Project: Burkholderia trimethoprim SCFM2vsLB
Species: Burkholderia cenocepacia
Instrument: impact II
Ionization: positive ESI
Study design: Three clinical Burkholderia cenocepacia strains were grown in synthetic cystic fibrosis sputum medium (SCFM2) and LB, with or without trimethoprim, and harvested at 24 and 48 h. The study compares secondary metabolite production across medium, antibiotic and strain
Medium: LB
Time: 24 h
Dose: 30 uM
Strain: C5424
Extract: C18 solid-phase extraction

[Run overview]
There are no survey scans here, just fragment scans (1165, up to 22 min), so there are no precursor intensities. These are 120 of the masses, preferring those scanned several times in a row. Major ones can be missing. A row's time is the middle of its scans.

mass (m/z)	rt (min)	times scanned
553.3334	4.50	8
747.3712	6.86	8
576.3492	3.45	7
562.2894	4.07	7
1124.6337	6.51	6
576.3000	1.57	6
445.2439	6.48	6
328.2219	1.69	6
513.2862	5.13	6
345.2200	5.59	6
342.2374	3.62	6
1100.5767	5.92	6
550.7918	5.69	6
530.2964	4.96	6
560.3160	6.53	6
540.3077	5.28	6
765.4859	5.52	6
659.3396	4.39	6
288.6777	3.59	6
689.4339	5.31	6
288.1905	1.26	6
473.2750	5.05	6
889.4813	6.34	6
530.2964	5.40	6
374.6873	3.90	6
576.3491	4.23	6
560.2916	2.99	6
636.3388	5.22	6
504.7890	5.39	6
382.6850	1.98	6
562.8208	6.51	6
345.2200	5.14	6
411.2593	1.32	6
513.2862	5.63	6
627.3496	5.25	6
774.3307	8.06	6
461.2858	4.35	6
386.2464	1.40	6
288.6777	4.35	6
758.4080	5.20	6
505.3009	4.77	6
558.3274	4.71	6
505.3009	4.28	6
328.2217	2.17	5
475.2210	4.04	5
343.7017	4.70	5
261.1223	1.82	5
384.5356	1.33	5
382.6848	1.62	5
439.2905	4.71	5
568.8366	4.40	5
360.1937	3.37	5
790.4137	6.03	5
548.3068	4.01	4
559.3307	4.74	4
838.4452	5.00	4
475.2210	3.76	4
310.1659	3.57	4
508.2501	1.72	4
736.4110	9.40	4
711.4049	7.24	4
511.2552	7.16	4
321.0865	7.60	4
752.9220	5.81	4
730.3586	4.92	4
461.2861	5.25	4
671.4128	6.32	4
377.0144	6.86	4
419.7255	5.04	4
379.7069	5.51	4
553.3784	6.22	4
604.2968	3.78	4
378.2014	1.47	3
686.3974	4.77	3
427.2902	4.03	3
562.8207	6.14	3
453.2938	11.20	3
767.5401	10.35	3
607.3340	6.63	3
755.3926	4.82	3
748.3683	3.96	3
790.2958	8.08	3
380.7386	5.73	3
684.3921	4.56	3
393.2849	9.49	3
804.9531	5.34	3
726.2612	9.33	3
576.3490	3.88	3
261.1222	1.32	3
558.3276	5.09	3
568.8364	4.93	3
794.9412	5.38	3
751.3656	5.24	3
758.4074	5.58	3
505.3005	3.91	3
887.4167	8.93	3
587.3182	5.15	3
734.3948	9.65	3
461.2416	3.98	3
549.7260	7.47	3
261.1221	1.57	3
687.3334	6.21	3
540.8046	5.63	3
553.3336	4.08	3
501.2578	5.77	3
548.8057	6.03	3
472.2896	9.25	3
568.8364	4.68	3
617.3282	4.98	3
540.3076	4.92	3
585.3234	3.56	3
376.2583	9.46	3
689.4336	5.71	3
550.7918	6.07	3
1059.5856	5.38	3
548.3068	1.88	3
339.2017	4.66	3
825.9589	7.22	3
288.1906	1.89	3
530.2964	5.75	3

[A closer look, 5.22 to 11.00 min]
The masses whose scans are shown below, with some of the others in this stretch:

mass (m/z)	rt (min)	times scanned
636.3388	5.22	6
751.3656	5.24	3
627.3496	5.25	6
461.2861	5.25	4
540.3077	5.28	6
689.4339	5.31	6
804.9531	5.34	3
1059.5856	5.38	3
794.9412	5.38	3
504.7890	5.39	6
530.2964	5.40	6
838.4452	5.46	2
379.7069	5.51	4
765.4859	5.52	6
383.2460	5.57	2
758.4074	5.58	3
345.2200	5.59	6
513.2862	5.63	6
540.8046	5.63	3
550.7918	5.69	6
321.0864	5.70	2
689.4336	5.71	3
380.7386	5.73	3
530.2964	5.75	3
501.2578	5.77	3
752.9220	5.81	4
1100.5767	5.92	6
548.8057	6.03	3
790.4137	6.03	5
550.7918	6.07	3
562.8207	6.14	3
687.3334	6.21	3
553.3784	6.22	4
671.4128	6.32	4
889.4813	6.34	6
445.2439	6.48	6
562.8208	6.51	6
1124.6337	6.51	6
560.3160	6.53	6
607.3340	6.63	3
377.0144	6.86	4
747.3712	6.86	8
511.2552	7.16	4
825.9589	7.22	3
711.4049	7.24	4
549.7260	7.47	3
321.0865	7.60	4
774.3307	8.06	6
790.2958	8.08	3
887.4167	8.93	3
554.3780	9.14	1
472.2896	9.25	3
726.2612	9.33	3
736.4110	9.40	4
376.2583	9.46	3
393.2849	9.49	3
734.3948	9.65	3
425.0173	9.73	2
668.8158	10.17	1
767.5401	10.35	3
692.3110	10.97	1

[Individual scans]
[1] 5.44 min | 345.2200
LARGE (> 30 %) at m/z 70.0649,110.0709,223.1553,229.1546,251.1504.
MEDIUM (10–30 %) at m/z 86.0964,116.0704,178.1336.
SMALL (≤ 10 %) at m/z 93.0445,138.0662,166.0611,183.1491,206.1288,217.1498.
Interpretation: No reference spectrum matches. Ranked ion formulas (unconfirmed): C20H29N2O3+ 0.09. By mass alone: 116.0704 C5H10NO2+, 86.0964 C5H12N+, 70.0649 C4H8N+. Possible markers: 70.0649 (proline immonium).

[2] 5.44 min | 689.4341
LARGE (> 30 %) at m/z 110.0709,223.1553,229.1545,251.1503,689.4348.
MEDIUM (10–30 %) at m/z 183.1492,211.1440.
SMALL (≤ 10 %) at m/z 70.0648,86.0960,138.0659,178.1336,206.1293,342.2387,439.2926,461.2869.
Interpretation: Tentatively CC(C)CC(NC(=O)C1CCCN1C(=O)C(CC(C)C)NC(=O)C1CCCN1C(=O)C(CC(C)C)NC(=O)C(N)Cc1cnc[nH]1)C(=O)O or a related isomer (C34H56N8O7, [M+H]+). Estimated probability 0.51.
Peaks:
  689.4348 precursor
  229.1545 C11H21N2O3+
  211.1440 C11H19N2O2+
  183.1492 C10H19N2O+
  178.1336 C10H16N3+
  138.0659 C6H8N3O+
  110.0709 C5H8N3+
  70.0648 C4H8N+
Chance of each structure for C34H56N8O7 [M+H]+:
  CC(C)CC(NC(=O)C1CCCN1C(=O)C(CC(C)C)NC(=O)C1CCCN1C(=O)C(CC(C)C)NC(=O)C(N)Cc1cnc[nH]1)C(=O)O 0.31
  CC(C)CC(N)C(=O)NC(Cc1cnc[nH]1)C(=O)NC(CC(C)C)C(=O)N1CCCC1C(=O)NC(CC(C)C)C(=O)N1CCCC1C(=O)O 0.04
  not listed 0.65

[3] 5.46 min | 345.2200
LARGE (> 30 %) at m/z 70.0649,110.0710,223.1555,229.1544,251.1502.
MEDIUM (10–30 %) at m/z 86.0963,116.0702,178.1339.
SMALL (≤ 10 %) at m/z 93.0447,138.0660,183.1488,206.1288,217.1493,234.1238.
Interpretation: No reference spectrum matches. No confident formula. By mass alone: 116.0702 C5H10NO2+, 86.0963 C5H12N+, 70.0649 C4H8N+. Possible markers: 70.0649 (proline immonium).

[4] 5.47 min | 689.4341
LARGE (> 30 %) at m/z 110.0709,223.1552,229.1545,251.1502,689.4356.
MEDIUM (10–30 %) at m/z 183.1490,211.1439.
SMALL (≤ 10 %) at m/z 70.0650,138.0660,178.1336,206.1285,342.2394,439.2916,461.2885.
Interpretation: Tentatively CC(C)CC(NC(=O)C1CCCN1C(=O)C(CC(C)C)NC(=O)C1CCCN1C(=O)C(CC(C)C)NC(=O)C(N)Cc1cnc[nH]1)C(=O)O or a related isomer (C34H56N8O7, [M+H]+). Estimated probability 0.51.
Peaks:
  689.4356 precursor
  229.1545 C11H21N2O3+
  211.1439 C11H19N2O2+
  183.1490 C10H19N2O+
  178.1336 C10H16N3+
  138.0660 C6H8N3O+
  110.0709 C5H8N3+
  70.0650 C4H8N+
Chance of each structure for C34H56N8O7 [M+H]+:
  CC(C)CC(NC(=O)C1CCCN1C(=O)C(CC(C)C)NC(=O)C1CCCN1C(=O)C(CC(C)C)NC(=O)C(N)Cc1cnc[nH]1)C(=O)O 0.31
  CC(C)CC(N)C(=O)NC(Cc1cnc[nH]1)C(=O)NC(CC(C)C)C(=O)N1CCCC1C(=O)NC(CC(C)C)C(=O)N1CCCC1C(=O)O 0.04
  not listed 0.65

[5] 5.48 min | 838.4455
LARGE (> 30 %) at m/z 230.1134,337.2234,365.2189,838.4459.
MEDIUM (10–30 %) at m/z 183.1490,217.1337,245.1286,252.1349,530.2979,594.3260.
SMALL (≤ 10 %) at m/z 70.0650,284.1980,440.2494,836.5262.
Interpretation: Likely formula C41H59N9O10 ([M+H]+, ion C41H60N9O10+). Estimated probability 0.87. Likely class: Peptidomimetics.
Peaks:
  838.4459 precursor
  217.1337 C13H17N2O+
  183.1490 C10H19N2O+
  70.0650 C4H8N+
Chance of each structure for C41H59N9O10 [M+H]+:
  CCC(C)C(NC(=O)C1CCCN1C(=O)CNC(=O)C1CCCN1C(=O)C(Cc1ccccc1)NC(=O)C1CCCN1)C(=O)N1CCCC1C(=O)NC(CC(N)=O)C(=O)O 0.43
  CC(C)CC(NC(=O)C1CCCN1C(=O)CNC(=O)C1CCCN1C(=O)C(Cc1ccccc1)NC(=O)C1CCCN1)C(=O)N1CCCC1C(=O)NC(CC(N)=O)C(=O)O (in silico) 0.03
  not listed 0.54

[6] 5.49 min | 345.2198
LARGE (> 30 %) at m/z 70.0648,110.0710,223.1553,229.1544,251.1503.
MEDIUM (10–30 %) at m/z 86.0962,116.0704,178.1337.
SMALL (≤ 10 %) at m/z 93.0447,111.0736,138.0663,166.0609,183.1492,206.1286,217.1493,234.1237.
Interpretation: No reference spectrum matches. No confident formula. By mass alone: 116.0704 C5H10NO2+, 86.0962 C5H12N+, 70.0648 C4H8N+. Possible markers: 70.0648 (proline immonium).

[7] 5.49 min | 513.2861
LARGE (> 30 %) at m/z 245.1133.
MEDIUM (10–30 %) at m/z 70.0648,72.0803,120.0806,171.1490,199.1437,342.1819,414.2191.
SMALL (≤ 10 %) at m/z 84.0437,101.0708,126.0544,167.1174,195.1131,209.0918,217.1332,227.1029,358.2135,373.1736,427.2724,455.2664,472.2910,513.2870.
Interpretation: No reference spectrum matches. No confident formula. By mass alone: 72.0803 C4H10N+, 70.0648 C4H8N+. Possible markers: 70.0648 (proline immonium).

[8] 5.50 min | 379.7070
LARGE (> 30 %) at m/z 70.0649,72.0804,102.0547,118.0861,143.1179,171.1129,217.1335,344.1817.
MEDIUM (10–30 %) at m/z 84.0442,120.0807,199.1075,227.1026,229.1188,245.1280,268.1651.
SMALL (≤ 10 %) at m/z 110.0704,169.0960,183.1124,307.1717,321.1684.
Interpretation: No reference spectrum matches. No confident formula. By mass alone: 118.0861 C5H12NO2+, 102.0547 C4H8NO2+, 72.0804 C4H10N+, 70.0649 C4H8N+. Possible markers: 70.0649 (proline immonium).

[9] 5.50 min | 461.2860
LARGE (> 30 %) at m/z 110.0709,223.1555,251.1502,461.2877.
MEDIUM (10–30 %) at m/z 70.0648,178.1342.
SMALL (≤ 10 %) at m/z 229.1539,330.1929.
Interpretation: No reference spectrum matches. Ranked ion formulas (unconfirmed): C22H41N2O8+ 0.09. By mass alone: 70.0648 C4H8N+. Possible markers: 70.0648 (proline immonium).

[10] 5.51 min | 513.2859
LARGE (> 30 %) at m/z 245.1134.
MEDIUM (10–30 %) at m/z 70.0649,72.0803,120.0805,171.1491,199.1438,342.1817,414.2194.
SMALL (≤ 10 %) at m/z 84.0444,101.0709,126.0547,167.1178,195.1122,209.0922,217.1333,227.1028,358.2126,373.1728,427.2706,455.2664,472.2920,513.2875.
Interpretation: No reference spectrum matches. No confident formula. By mass alone: 72.0803 C4H10N+, 70.0649 C4H8N+. Possible markers: 70.0649 (proline immonium).

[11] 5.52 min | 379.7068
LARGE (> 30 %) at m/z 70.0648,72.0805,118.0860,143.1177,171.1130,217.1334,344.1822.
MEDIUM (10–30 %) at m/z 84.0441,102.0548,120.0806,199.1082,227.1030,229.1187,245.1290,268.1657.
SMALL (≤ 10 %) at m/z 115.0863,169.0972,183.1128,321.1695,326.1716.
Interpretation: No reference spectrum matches. No confident formula. By mass alone: 118.0860 C5H12NO2+, 102.0548 C4H8NO2+, 72.0805 C4H10N+, 70.0648 C4H8N+. Possible markers: 70.0648 (proline immonium).

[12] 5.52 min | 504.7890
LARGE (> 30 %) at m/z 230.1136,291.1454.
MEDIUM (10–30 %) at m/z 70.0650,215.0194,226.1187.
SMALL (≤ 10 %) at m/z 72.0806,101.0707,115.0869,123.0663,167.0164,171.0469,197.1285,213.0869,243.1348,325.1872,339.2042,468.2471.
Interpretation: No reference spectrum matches. No confident formula. By mass alone: 72.0806 C4H10N+, 70.0650 C4H8N+. Possible markers: 70.0650 (proline immonium).

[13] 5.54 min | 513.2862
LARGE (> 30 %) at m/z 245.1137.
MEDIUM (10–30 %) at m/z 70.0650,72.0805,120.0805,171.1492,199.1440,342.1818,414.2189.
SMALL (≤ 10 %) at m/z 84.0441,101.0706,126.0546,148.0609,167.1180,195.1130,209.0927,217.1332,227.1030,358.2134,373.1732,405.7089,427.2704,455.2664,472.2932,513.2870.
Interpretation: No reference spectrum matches. No confident formula. By mass alone: 72.0805 C4H10N+, 70.0650 C4H8N+. Possible markers: 70.0650 (proline immonium).

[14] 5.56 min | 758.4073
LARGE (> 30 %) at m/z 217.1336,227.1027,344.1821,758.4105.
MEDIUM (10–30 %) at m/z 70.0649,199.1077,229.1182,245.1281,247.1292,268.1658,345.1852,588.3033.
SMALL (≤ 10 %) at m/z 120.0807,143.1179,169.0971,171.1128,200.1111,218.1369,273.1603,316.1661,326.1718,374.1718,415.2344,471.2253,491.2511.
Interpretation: Likely formula C37H55N7O10 ([M+H]+, ion C37H56N7O10+). Estimated probability 0.85. Likely class: Carboxylic acids and derivatives.
Peaks:
  758.4105 precursor
  245.1281 C14H17N2O2+
  217.1336 C13H17N2O+
  199.1077 C9H15N2O3+
  171.1128 C8H15N2O2+
  169.0971 C8H13N2O2+
  70.0649 C4H8N+
Chance of each structure for C37H55N7O10 [M+H]+:
  CC(NC(=O)C(N)C(C)C)C(=O)N1CCCC1C(=O)NC(Cc1ccccc1)C(=O)N1CCCC1C(=O)NC(CCC(=O)O)C(=O)NC(C(=O)O)C(C)C (in silico) 0.22
  not listed 0.78

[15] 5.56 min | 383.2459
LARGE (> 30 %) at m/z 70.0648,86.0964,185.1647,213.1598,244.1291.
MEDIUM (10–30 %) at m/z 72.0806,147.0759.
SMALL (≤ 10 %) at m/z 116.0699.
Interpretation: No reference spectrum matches. No confident formula. By mass alone: 86.0964 C5H12N+, 72.0806 C4H10N+, 70.0648 C4H8N+. Possible markers: 86.0964 (leucine or isoleucine immonium), 70.0648 (proline immonium).

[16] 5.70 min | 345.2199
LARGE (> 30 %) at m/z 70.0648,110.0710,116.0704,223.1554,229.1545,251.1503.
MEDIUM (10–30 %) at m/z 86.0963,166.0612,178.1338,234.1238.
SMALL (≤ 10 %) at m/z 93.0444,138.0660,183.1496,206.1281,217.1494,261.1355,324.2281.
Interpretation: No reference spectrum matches. No confident formula. By mass alone: 116.0704 C5H10NO2+, 86.0963 C5H12N+, 70.0648 C4H8N+. Possible markers: 86.0963 (leucine or isoleucine immonium), 70.0648 (proline immonium).

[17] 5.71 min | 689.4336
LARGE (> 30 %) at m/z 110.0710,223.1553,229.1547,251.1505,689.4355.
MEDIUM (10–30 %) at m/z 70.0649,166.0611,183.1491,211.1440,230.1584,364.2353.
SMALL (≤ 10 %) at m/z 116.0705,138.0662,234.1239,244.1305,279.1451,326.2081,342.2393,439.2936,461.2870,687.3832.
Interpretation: Tentatively CC(C)CC(N)C(=O)NC(Cc1cnc[nH]1)C(=O)NC(CC(C)C)C(=O)N1CCCC1C(=O)NC(CC(C)C)C(=O)N1CCCC1C(=O)O or a related isomer (C34H56N8O7, [M+H]+). Estimated probability 0.63. Likely class: Polypeptides.
Peaks:
  689.4355 precursor
  234.1239 C12H16N3O2+
  229.1547 C11H21N2O3+
  211.1440 C11H19N2O2+
  183.1491 C10H19N2O+
  166.0611 C7H8N3O2+
  138.0662 C6H8N3O+
  116.0705 C5H10NO2+
  110.0710 C5H8N3+
  70.0649 C4H8N+

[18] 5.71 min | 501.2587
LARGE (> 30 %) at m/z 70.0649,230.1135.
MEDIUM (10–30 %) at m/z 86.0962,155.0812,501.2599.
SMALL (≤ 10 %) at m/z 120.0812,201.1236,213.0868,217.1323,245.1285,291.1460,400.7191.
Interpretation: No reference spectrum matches. No confident formula. By mass alone: 86.0962 C5H12N+, 70.0649 C4H8N+. Possible markers: 70.0649 (proline immonium).

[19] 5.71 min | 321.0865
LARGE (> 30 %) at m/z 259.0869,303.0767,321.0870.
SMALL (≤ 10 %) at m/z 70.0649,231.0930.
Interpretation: Likely formula C18H12N2O4 ([M+H]+, ion C18H13N2O4+). This scan alone may not settle the call. Estimated probability 0.84.
Peaks:
  321.0870 precursor
  303.0767 C18H11N2O3+ (H2O lost)
  259.0869 C17H11N2O+ (CH2O3 lost)
  231.0930 C16H11N2+ (C2H2O4 lost)

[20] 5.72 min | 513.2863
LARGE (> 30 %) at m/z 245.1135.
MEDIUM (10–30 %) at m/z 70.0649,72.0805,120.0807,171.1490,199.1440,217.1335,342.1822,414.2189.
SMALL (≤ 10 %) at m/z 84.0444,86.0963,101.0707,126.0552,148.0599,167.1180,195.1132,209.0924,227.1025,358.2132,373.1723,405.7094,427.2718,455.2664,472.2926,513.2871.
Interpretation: Ion formula probably C26H37N6O5+. The call may need more than this one scan. Estimated probability 0.61.
Peaks:
  455.2664 C25H35N4O4+ (CH2N2O lost)
  427.2718 C24H35N4O3+ (C2H2N2O2 lost)
  217.1335 C13H17N2O+
  199.1440 C10H19N2O2+
  195.1132 C10H15N2O2+
  171.1490 C9H19N2O+
  120.0807 C8H10N+
  84.0444 C4H6NO+
  72.0805 C4H10N+
  70.0649 C4H8N+
Chance of each structure for C26H36N6O5 [M+H]+:
  Angiotensin I/II (5-8), CCC(C)C(N)C(=O)NC(Cc1cnc[nH]1)C(=O)N1CCCC1C(=O)NC(Cc1ccccc1)C(=O)O 0.29
  CC(C)CC(N)C(=O)NC(Cc1cnc[nH]1)C(=O)N1CCCC1C(=O)NC(Cc1ccccc1)C(=O)O (in silico) 0.03
  not listed 0.68

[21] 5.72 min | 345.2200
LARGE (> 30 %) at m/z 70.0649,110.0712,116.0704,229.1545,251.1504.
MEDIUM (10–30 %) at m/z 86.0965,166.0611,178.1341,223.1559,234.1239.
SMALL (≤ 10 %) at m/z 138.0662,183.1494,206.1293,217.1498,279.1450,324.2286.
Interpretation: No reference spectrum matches. No confident formula. By mass alone: 116.0704 C5H10NO2+, 86.0965 C5H12N+, 70.0649 C4H8N+. Possible markers: 86.0965 (leucine or isoleucine immonium), 70.0649 (proline immonium).

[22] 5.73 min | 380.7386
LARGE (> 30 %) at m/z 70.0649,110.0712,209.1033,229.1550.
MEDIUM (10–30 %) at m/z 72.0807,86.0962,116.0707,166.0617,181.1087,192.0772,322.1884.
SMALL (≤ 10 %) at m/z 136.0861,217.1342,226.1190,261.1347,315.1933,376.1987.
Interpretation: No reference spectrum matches. No confident formula. By mass alone: 116.0707 C5H10NO2+, 86.0962 C5H12N+, 72.0807 C4H10N+, 70.0649 C4H8N+. Possible markers: 86.0962 (leucine or isoleucine immonium), 70.0649 (proline immonium).

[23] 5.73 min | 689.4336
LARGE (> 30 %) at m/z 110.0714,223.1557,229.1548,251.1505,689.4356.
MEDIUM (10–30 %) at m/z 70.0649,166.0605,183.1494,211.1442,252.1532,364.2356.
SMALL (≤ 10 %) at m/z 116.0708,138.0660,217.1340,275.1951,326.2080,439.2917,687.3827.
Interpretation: Tentatively CC(C)CC(N)C(=O)NC(Cc1cnc[nH]1)C(=O)NC(CC(C)C)C(=O)N1CCCC1C(=O)NC(CC(C)C)C(=O)N1CCCC1C(=O)O or a related isomer (C34H56N8O7, [M+H]+). Estimated probability 0.63. Likely class: Polypeptides.
Peaks:
  689.4356 precursor
  229.1548 C11H21N2O3+
  211.1442 C11H19N2O2+
  183.1494 C10H19N2O+
  166.0605 C7H8N3O2+
  138.0660 C6H8N3O+
  116.0708 C5H10NO2+
  110.0714 C5H8N3+
  70.0649 C4H8N+

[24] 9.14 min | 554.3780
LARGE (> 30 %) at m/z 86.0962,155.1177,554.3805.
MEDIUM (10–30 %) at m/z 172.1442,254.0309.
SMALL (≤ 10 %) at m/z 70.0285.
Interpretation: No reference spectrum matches. No confident formula. By mass alone: 86.0962 C5H12N+, 70.0285 C3H4NO+. Possible markers: 86.0962 (leucine or isoleucine immonium).

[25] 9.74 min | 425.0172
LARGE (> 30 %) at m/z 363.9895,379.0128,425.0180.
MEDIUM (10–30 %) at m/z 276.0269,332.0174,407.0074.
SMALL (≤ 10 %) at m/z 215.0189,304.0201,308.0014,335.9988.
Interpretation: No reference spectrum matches. Ranked ion formulas (unconfirmed): C14H9N4O12+ 0.09. Precursor loses H2O to 407.0074, CH2O2 to 379.0128.

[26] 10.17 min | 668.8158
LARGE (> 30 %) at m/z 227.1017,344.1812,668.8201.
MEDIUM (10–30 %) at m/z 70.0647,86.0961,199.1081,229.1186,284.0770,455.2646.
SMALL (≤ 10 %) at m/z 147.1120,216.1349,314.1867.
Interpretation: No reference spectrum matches. No confident formula. By mass alone: 86.0961 C5H12N+, 70.0647 C4H8N+.

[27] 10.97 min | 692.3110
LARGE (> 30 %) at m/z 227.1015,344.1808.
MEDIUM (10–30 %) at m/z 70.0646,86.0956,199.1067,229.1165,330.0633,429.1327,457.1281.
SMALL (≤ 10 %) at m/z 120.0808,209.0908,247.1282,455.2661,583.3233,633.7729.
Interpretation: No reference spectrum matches. No confident formula. By mass alone: 86.0956 C5H12N+, 70.0646 C4H8N+.

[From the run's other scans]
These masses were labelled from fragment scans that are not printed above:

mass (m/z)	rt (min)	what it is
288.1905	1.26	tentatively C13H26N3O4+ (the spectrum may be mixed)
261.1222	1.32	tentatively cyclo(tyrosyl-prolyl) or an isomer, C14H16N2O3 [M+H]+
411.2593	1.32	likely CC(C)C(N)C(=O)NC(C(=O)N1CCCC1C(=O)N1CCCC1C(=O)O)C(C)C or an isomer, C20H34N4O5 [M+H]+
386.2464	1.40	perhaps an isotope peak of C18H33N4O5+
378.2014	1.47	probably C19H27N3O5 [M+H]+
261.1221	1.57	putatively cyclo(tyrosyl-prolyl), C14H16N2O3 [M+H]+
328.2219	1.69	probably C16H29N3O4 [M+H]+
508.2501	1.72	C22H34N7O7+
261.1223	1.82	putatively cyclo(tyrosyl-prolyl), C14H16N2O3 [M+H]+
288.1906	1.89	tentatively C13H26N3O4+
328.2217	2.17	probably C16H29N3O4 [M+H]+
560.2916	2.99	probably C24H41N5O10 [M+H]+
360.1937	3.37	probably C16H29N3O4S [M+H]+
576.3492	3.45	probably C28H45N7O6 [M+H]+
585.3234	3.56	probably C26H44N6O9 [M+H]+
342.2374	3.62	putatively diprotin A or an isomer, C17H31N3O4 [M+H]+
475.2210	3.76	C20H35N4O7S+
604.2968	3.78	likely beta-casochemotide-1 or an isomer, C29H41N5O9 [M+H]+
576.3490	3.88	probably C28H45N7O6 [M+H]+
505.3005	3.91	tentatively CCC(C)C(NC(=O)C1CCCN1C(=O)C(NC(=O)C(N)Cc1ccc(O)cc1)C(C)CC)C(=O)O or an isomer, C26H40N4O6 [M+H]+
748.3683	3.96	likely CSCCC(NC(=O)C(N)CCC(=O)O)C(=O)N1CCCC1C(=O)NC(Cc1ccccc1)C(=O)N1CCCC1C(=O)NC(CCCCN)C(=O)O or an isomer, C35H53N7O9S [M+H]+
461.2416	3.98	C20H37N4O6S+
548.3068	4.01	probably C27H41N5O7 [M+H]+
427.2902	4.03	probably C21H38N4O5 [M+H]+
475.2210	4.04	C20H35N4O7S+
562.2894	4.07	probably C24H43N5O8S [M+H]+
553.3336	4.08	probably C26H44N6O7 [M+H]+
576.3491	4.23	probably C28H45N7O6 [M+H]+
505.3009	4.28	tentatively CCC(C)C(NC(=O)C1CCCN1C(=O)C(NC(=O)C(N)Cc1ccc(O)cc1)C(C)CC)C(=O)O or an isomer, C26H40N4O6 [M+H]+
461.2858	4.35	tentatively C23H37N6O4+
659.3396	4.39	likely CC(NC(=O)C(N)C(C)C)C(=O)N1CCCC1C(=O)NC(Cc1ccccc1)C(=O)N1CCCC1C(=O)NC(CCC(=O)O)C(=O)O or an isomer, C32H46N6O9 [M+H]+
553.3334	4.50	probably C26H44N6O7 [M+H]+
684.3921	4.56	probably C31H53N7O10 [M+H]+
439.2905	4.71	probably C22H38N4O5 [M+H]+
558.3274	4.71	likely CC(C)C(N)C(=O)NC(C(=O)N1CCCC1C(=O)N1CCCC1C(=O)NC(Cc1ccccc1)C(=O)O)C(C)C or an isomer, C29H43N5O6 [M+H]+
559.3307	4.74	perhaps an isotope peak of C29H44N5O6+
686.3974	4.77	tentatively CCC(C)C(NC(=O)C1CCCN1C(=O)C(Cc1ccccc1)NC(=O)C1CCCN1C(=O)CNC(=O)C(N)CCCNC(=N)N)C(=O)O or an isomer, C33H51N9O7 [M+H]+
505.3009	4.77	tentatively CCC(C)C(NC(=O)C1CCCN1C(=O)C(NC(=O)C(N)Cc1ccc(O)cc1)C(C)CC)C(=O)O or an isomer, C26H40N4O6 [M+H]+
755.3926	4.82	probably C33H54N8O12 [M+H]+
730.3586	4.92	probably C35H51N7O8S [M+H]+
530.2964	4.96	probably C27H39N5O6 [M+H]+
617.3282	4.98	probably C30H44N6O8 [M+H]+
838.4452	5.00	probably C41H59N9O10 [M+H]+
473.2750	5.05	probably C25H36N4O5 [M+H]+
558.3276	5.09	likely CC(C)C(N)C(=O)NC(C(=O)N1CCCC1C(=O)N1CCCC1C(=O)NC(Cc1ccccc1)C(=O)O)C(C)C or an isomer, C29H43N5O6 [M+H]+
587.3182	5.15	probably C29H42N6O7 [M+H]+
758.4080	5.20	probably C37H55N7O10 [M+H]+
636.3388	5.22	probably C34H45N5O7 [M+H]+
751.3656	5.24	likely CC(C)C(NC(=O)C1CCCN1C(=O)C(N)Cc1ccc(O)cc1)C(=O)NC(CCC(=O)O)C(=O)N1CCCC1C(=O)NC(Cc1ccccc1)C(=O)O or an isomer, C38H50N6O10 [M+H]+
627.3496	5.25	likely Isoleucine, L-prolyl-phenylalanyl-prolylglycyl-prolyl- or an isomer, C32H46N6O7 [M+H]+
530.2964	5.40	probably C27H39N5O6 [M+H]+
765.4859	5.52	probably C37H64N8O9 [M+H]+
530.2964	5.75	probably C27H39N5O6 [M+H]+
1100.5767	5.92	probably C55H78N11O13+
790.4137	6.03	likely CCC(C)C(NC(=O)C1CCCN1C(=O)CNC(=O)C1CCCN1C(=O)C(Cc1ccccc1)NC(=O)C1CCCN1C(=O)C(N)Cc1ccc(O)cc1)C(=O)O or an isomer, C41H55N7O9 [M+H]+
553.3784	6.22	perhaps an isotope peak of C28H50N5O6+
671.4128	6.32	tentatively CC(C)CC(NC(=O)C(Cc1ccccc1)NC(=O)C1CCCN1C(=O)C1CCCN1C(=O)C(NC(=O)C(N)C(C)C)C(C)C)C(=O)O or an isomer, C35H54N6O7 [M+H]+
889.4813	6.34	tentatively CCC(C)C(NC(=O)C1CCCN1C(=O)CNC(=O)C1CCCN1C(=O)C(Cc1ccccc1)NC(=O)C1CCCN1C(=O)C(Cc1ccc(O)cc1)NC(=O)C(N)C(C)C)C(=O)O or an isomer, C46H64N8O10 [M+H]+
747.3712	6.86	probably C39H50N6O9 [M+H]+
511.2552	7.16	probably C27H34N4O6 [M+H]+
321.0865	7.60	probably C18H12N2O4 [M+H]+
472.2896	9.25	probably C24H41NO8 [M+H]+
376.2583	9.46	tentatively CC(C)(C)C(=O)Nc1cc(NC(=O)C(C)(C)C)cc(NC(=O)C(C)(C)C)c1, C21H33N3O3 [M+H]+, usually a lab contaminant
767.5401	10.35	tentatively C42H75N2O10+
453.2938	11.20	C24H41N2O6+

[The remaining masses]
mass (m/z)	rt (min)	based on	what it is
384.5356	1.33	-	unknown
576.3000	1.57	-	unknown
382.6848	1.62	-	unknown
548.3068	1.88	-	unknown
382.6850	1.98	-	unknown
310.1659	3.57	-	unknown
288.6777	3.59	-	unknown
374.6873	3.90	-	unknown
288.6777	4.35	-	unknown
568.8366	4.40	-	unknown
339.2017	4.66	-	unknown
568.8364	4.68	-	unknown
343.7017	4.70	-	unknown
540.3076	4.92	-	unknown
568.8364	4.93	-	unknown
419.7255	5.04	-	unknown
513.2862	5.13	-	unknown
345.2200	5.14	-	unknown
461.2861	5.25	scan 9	unknown
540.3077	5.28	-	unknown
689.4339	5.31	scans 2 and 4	tentatively CC(C)CC(NC(=O)C1CCCN1C(=O)C(CC(C)C)NC(=O)C1CCCN1C(=O)C(CC(C)C)NC(=O)C(N)Cc1cnc[nH]1)C(=O)O or an isomer, C34H56N8O7 [M+H]+
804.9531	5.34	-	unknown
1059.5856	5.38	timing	probably [2M+H]+ of the molecule that gives 530.2964 (C27H39N5O6)
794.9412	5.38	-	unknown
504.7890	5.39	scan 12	unknown
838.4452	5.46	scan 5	probably C41H59N9O10 [M+H]+
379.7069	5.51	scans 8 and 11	unknown
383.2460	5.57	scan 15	unknown
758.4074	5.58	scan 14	probably C37H55N7O10 [M+H]+
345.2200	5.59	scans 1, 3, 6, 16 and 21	unknown
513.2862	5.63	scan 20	tentatively C26H37N6O5+
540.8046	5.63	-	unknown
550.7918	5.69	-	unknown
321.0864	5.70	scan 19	probably C18H12N2O4 [M+H]+
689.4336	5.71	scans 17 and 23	tentatively CC(C)CC(N)C(=O)NC(Cc1cnc[nH]1)C(=O)NC(CC(C)C)C(=O)N1CCCC1C(=O)NC(CC(C)C)C(=O)N1CCCC1C(=O)O or an isomer, C34H56N8O7 [M+H]+
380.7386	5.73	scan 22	unknown
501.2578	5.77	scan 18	unknown
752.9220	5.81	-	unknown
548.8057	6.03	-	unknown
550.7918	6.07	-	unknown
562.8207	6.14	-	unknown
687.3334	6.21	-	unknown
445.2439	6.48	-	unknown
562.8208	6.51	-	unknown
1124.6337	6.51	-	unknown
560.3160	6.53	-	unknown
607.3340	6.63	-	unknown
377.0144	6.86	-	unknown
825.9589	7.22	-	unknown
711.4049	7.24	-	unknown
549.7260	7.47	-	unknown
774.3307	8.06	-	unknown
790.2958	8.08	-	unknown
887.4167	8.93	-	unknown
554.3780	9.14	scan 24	unknown
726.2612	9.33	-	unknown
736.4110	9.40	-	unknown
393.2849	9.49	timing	probably [M+NH4]+ of the molecule that gives 376.2583 (C21H33N3O3), usually a lab contaminant
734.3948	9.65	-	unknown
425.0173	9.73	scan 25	unknown
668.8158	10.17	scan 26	unknown
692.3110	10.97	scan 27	unknown

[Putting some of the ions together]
- At 5.40 min, 2 masses probably come from one molecule, C27H39N5O6: 530.2964 [M+H]+ and 1059.5856 [2M+H]+.
- At 9.46 min, 2 masses probably come from one molecule, tentatively CC(C)(C)C(=O)Nc1cc(NC(=O)C(C)(C)C)cc(NC(=O)C(C)(C)C)c1 (C21H33N3O3), usually a lab contaminant: 376.2583 [M+H]+ and 393.2849 [M+NH4]+.